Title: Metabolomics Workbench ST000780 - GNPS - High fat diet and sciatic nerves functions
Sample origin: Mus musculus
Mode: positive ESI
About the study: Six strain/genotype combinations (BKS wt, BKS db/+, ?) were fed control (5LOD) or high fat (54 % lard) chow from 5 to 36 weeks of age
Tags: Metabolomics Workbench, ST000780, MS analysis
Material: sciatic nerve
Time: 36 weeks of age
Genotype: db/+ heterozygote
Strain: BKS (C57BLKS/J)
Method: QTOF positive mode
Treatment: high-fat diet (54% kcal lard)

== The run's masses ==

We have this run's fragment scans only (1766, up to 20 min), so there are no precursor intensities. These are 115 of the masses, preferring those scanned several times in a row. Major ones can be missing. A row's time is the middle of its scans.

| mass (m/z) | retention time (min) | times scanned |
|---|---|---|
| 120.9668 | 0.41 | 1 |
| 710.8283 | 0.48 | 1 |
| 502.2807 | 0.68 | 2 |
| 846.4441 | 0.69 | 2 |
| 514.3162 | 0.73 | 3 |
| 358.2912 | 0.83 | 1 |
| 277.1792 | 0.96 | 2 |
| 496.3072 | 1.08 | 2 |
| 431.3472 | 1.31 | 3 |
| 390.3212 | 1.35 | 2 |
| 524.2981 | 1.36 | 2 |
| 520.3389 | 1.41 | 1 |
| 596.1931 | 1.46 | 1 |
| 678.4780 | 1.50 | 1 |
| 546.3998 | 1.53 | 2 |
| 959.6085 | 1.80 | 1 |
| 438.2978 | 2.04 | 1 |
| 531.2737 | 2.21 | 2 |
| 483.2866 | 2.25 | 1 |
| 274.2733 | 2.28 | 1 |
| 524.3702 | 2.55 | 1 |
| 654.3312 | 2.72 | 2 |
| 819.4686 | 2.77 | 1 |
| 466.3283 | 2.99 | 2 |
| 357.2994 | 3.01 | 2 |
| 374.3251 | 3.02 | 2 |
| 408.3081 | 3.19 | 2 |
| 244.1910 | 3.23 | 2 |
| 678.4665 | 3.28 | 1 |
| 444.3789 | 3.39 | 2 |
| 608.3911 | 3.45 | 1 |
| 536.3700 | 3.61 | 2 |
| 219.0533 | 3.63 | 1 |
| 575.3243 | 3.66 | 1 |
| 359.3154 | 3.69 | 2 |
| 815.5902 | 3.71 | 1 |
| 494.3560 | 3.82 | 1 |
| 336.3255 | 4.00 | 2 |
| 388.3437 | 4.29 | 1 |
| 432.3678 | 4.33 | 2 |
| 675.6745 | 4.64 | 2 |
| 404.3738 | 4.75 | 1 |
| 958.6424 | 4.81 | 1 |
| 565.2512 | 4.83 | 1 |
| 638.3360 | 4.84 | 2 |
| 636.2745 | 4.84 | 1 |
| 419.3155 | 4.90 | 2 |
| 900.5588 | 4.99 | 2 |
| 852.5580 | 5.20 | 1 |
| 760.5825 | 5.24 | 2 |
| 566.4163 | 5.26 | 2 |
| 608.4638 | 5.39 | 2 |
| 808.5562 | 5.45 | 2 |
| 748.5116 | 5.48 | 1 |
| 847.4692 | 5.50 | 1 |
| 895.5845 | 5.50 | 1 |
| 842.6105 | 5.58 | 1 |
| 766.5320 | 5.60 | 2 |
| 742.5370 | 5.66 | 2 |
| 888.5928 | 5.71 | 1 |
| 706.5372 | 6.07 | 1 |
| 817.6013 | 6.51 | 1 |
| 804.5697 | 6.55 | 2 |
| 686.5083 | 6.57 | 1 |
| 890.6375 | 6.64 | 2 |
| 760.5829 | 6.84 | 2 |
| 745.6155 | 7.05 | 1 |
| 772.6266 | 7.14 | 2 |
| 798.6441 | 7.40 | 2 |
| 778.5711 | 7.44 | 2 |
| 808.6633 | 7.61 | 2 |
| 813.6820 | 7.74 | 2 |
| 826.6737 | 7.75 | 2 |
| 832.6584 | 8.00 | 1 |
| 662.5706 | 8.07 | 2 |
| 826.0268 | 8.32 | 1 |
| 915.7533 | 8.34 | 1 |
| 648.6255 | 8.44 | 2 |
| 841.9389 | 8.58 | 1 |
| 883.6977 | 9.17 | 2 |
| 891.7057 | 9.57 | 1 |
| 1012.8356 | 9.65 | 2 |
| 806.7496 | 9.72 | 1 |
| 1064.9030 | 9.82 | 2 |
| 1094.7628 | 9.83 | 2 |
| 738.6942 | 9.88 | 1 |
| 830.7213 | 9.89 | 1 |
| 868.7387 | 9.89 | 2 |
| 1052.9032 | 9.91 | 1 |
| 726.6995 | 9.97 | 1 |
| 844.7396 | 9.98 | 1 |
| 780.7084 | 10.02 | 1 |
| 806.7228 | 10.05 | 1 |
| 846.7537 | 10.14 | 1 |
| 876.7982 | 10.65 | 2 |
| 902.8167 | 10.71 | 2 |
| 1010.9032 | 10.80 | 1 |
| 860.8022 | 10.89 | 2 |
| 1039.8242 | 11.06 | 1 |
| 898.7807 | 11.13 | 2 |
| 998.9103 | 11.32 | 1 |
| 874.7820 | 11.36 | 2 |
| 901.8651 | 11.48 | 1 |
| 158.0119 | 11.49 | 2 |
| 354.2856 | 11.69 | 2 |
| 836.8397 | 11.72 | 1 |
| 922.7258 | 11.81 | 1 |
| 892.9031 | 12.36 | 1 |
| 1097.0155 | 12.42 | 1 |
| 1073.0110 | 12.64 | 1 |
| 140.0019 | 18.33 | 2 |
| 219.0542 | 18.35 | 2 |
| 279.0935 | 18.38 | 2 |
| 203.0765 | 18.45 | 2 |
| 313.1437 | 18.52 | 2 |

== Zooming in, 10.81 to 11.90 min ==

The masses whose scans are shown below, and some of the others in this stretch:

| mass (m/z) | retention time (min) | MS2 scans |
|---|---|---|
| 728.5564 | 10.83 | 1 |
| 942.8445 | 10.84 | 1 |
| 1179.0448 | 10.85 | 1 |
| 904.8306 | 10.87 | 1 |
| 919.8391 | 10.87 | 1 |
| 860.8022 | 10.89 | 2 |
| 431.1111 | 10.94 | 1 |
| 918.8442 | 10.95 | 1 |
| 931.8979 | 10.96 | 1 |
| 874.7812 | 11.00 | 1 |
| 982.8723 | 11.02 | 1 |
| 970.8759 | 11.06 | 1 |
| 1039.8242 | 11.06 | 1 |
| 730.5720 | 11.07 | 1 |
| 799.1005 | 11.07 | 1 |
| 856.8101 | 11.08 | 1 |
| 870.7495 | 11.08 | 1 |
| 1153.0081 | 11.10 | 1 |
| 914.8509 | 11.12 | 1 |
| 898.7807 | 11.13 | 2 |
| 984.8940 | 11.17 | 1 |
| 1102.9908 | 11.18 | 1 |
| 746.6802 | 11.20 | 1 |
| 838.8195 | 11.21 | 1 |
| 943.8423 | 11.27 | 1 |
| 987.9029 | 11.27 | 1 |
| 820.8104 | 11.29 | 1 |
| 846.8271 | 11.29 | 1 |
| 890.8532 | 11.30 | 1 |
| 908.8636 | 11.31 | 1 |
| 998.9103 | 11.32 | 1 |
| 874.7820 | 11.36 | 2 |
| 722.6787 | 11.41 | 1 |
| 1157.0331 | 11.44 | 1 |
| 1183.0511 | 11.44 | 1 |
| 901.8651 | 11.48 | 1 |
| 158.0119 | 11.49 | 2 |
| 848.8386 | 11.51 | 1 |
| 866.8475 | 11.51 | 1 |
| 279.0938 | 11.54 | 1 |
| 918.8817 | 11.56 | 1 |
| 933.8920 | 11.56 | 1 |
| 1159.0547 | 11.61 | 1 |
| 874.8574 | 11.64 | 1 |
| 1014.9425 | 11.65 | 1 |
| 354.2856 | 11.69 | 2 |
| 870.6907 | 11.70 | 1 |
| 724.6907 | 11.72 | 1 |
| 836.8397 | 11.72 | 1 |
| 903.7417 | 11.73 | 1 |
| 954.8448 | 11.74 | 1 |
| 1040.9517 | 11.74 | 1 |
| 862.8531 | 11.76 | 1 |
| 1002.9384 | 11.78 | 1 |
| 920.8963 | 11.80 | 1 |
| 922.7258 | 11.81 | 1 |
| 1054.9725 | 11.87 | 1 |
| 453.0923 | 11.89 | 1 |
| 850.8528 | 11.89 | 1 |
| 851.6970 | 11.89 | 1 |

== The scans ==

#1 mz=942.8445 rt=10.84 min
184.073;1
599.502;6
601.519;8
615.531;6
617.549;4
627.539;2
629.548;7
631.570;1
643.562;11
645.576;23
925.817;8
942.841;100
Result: triacylglycerol; TG 57:4; C60H108O6; [M+NH4]+. Only the total of carbons and double bonds is known.
Peaks: 599.502 C39H67O4+ | 601.519 C39H69O4+ | 615.531 C40H71O4+ | 617.549 C40H73O4+ | 627.539 C41H71O4+ | 629.548 C41H73O4+ | 631.570 C41H75O4+ | 643.562 C42H75O4+ | 925.817 C60H109O6+ | 942.841 C60H112NO6+ precursor

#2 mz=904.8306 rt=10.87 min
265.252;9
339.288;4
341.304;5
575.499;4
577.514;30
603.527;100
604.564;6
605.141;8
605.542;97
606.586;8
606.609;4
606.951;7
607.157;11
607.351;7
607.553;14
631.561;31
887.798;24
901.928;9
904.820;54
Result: Composition C57H110NO6+; not identified further. Likely class: Glycerolipids.
Peaks: 265.252 C18H33O+ | 339.288 C21H39O3+ | 341.304 C21H41O3+ | 604.564 C39H74NO3+ | 606.586 C39H76NO3+

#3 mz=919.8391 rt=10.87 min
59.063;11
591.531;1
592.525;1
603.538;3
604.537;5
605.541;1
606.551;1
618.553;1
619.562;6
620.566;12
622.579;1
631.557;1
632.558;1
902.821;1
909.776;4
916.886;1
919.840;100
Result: Tentative composition C57H111N2O6+. Another ion of the same compound would help confirm this.
Peaks: 603.538 C39H71O4+ | 606.551 C38H72NO4+ | 620.566 C39H74NO4+ | 622.579 C39H76NO4+ | 632.558 C40H74NO4+ | 902.821 C57H108NO6+ | 919.840 C57H111N2O6+ precursor

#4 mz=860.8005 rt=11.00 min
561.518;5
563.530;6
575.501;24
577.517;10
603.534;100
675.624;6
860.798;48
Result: C55H106NO5+; most likely C55H102O5 as [M+NH4]+. No structure assigned. Likely class: Glycerolipids.
Peaks: 575.501 C37H67O4+ | 577.517 C37H69O4+ | 603.534 C39H71O4+ | 860.798 C55H106NO5+ precursor

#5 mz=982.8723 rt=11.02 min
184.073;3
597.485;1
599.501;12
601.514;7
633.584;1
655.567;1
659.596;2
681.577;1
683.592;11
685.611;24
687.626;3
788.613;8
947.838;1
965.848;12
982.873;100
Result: [M+NH4]+ of TG 60:5, C63H112O6 (rule-based lipid annotation).
Peaks: 597.485 C39H65O4+ | 599.501 C39H67O4+ | 633.584 C41H77O4+ | 655.567 C43H75O4+ | 659.596 C43H79O4+ | 681.577 C45H77O4+ | 685.611 C45H81O4+ | 687.626 C45H83O4+ | 947.838 C63H111O5+ | 965.848 C63H113O6+ | 982.873 C63H116NO6+ precursor

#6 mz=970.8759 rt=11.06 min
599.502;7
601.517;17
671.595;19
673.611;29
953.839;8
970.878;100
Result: Composition C62H116NO6+; not identified further. Likely class: Glycerolipids.
Peaks: 599.502 C39H67O4+ | 601.517 C39H69O4+ | 671.595 C44H79O4+ | 673.611 C44H81O4+ | 970.878 C62H116NO6+ precursor

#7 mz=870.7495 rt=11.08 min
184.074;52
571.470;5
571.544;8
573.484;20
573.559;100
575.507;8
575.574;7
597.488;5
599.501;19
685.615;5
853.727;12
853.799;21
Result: [M+NH4]+ of TG 52:5, C55H96O6 (rule-based lipid annotation).
Peaks: 571.470 C37H63O4+ | 571.544 C39H71O2+ | 573.484 C37H65O4+ | 573.559 C39H73O2+ | 575.507 C37H67O4+ | 575.574 C39H75O2+ | 597.488 C39H65O4+ | 599.501 C39H67O4+ | 685.615 C45H81O4+ | 853.727 C55H97O6+

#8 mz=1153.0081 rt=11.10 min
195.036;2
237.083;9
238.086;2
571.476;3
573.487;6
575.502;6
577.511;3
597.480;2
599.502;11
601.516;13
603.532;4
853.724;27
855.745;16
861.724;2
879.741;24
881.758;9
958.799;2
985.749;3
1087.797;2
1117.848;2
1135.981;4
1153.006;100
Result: Composition C73H134NO8+; not identified further. Likely class: Glycerolipids.
Peaks: 853.724 C55H97O6+ | 855.745 C55H99O6+ | 861.724 C53H97O8+ | 879.741 C57H99O6+ | 881.758 C57H101O6+ | 1135.981 C73H131O8+ | 1153.006 C73H134NO8+ precursor

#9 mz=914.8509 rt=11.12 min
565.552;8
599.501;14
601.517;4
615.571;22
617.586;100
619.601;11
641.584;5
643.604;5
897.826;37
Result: C59H112NO5+; most likely C59H108O5 as [M+NH4]+. No structure assigned. Likely class: Glycerolipids.
Peaks: 565.552 C37H73O3+ | 601.517 C39H69O4+ | 615.571 C41H75O3+ | 617.586 C41H77O3+ | 619.601 C41H79O3+ | 641.584 C43H77O3+ | 643.604 C43H79O3+ | 897.826 C59H109O5+

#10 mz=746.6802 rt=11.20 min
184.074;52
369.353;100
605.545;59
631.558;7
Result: Level 3: CE 24:4 | C51H84O2 | [M+NH4]+.
Peaks: 369.353 C27H45+

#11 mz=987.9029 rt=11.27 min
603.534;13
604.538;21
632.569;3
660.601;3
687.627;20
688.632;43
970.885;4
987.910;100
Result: Composition C62H119N2O6+; not identified further. Another ion of the same compound would help confirm this.
Peaks: 970.885 C62H116NO6+ | 987.910 C62H119N2O6+ precursor

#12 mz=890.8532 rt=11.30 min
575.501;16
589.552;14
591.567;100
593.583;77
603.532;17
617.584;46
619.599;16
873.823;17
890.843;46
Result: Tentative composition C57H112NO5+.
Peaks: 589.552 C39H73O3+ | 591.567 C39H75O3+ | 593.583 C39H77O3+ | 617.584 C41H77O3+ | 619.599 C41H79O3+ | 873.823 C57H109O5+

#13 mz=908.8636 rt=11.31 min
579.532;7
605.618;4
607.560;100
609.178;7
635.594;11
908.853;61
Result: Lipid: TG 54:0 (C57H110O6, [M+NH4]+). Only the total of carbons and double bonds is known.
Peaks: 579.532 C37H71O4+ | 635.594 C41H79O4+

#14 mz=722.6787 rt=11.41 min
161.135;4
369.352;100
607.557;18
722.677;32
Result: Fragments are those of a cholesteryl ester. Mass fits CE 22:2, C49H84O2, as [M+NH4]+.
Peaks: 369.352 C27H45+ | 722.677 C49H88NO2+ precursor

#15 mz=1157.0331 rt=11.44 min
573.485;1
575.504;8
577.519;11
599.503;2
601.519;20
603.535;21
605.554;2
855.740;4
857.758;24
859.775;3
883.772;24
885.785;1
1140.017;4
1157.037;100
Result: C73H138NO8+; most likely C73H134O8 as [M+NH4]+. No structure assigned. Likely class: Glycerolipids.
Possible structures for C73H134O8 [M+NH4]+ (probability): CCCCCC=CCC=CCCCCCCCC(=O)OC(COC(=O)CCCCCCCC=CCCCCCCCC)COC(=O)CCCCCC(CCCCCCCCCCC)OC(=O)CCCCCCCCCCCCCCC (in silico) 0.06 | CCCCCC=CCC=CCCCCCCCC(=O)OC(COC(=O)CCCCCCCC=CCCCCCCCC)COC(=O)CCCCCCCC(CCCCCCCCC)OC(=O)CCCCCCCCCCCCCCC (in silico) 0.05 | CCCCCC=CCC=CCCCCCCCC(=O)OC(COC(=O)CCCCCCCC=CCCCCCCCC)COC(=O)CCCC(CCCCCCCCCCCCC)OC(=O)CCCCCCCCCCCCCCC (in silico) 0.03 | something else 0.86
Peaks: 855.740 C55H99O6+ | 857.758 C55H101O6+ | 859.775 C55H103O6+ | 883.772 C57H103O6+ | 885.785 C57H105O6+ | 1140.017 C73H135O8+ | 1157.037 C73H138NO8+ precursor

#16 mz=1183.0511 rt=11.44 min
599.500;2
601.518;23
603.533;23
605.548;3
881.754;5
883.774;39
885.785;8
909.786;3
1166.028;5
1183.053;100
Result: C75H140NO8+; most likely C75H136O8 as [M+NH4]+. No structure assigned. Likely class: Glycerolipids.
Peaks: 881.754 C57H101O6+ | 883.774 C57H103O6+ | 885.785 C57H105O6+ | 909.786 C59H105O6+ | 1166.028 C75H137O8+ | 1183.053 C75H140NO8+ precursor

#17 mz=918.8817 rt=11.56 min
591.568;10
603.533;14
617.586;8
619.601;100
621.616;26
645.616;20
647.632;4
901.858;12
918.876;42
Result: Tentative composition C59H116NO5+.
Peaks: 591.568 C39H75O3+ | 617.586 C41H77O3+ | 619.601 C41H79O3+ | 621.616 C41H81O3+ | 645.616 C43H81O3+ | 647.632 C43H83O3+ | 901.858 C59H113O5+ | 918.876 C59H116NO5+ precursor

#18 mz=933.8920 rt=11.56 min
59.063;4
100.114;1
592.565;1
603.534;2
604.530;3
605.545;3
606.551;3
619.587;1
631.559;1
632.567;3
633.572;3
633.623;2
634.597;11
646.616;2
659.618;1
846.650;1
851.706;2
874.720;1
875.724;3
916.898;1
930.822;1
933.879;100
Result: Composition C59H117N2O5+; not identified further. Another ion of the same compound would help confirm this.

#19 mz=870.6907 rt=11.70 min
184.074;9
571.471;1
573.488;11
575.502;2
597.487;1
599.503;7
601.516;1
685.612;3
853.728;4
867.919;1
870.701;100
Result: Level 3: PC 42:2 | C50H96NO8P | [M+H]+.
Peaks: 184.074 C5H15NO4P+ | 573.488 C37H65O4+ | 575.502 C37H67O4+ | 597.487 C32H70O7P+ | 601.516 C39H69O4+ | 685.612 C45H81O4+ | 870.701 C50H97NO8P+ precursor

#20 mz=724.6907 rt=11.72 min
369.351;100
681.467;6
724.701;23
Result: cholesteryl ester; CE 22:1; C49H86O2; [M+NH4]+.
Peaks: 369.351 C27H45+ | 724.701 C49H90NO2+ precursor

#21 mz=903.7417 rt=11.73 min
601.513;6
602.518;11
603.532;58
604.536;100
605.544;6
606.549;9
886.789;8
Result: Tentative composition C57H100NaO6+.
Peaks: 601.513 C37H70NaO4+ | 605.544 C37H74NaO4+

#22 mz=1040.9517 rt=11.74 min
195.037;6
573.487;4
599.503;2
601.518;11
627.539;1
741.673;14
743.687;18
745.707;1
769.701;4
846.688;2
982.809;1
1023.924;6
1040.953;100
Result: Composition C67H126NO6+; not identified further. Likely class: Glycerolipids.
Peaks: 573.487 C37H65O4+ | 599.503 C39H67O4+ | 601.518 C39H69O4+ | 627.539 C41H71O4+ | 741.673 C49H89O4+ | 743.687 C49H91O4+ | 745.707 C49H93O4+ | 1023.924 C67H123O6+ | 1040.953 C67H126NO6+ precursor

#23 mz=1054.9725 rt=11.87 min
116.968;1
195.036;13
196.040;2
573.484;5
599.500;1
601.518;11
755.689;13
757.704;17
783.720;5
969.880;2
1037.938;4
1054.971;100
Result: Tentative composition C68H128NO6+.
Peaks: 599.500 C39H67O4+ | 601.518 C39H69O4+ | 755.689 C50H91O4+ | 757.704 C50H93O4+ | 783.720 C52H95O4+ | 969.880 C63H117O6+ | 1054.971 C68H128NO6+ precursor

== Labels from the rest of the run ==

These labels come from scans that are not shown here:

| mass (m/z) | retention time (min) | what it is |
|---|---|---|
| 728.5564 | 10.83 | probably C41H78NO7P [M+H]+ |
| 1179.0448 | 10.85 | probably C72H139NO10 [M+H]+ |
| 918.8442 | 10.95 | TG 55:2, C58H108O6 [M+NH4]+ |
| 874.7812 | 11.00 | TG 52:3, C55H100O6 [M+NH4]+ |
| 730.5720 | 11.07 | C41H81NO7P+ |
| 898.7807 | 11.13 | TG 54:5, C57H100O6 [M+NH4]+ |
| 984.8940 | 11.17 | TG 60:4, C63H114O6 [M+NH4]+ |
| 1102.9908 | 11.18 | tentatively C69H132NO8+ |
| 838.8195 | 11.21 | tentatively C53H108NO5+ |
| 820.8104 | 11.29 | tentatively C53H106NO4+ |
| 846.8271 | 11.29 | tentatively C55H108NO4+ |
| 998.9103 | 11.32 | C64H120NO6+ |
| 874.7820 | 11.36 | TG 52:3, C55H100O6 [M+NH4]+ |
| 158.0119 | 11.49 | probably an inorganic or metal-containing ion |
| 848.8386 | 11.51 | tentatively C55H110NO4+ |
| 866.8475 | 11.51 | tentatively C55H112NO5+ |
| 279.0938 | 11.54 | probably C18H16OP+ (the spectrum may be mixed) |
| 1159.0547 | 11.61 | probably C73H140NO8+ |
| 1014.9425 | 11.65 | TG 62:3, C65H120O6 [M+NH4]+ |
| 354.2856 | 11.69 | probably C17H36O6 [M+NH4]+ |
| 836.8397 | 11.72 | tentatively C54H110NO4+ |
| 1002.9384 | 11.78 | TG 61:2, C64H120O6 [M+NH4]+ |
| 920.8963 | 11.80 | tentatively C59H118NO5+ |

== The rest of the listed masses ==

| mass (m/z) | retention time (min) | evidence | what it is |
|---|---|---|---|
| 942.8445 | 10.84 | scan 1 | TG 57:4, C60H108O6 [M+NH4]+ |
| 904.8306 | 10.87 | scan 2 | C57H110NO6+ |
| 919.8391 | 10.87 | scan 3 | tentatively C57H111N2O6+ |
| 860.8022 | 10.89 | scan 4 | probably C55H102O5 [M+NH4]+ |
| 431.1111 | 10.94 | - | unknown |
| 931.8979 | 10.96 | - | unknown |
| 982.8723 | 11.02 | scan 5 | TG 60:5, C63H112O6 [M+NH4]+ |
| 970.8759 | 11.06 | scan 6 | C62H116NO6+ |
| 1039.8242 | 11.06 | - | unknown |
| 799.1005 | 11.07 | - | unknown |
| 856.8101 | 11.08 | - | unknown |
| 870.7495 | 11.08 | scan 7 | TG 52:5, C55H96O6 [M+NH4]+ |
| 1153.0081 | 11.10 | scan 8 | C73H134NO8+ |
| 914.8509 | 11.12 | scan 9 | probably C59H108O5 [M+NH4]+ |
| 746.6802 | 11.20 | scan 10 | CE 24:4, C51H84O2 [M+NH4]+ |
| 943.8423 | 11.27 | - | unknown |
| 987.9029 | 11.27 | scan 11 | probably C62H119N2O6+ |
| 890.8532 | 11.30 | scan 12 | tentatively C57H112NO5+ |
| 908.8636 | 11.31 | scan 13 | TG 54:0, C57H110O6 [M+NH4]+ |
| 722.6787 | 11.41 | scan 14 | CE 22:2, C49H84O2 [M+NH4]+ |
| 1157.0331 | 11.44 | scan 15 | probably C73H134O8 [M+NH4]+ |
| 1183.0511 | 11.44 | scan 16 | probably C75H136O8 [M+NH4]+ |
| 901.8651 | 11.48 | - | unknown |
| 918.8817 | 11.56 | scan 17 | tentatively C59H116NO5+ |
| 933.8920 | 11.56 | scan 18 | probably C59H117N2O5+ |
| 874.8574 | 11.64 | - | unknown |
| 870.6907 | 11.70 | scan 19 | PC 42:2, C50H96NO8P [M+H]+ |
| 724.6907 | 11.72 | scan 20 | CE 22:1, C49H86O2 [M+NH4]+ |
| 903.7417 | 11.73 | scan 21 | tentatively C57H100NaO6+ |
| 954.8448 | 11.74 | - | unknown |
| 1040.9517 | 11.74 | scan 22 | C67H126NO6+ |
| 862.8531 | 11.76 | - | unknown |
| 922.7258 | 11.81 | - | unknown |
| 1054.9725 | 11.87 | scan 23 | tentatively C68H128NO6+ |
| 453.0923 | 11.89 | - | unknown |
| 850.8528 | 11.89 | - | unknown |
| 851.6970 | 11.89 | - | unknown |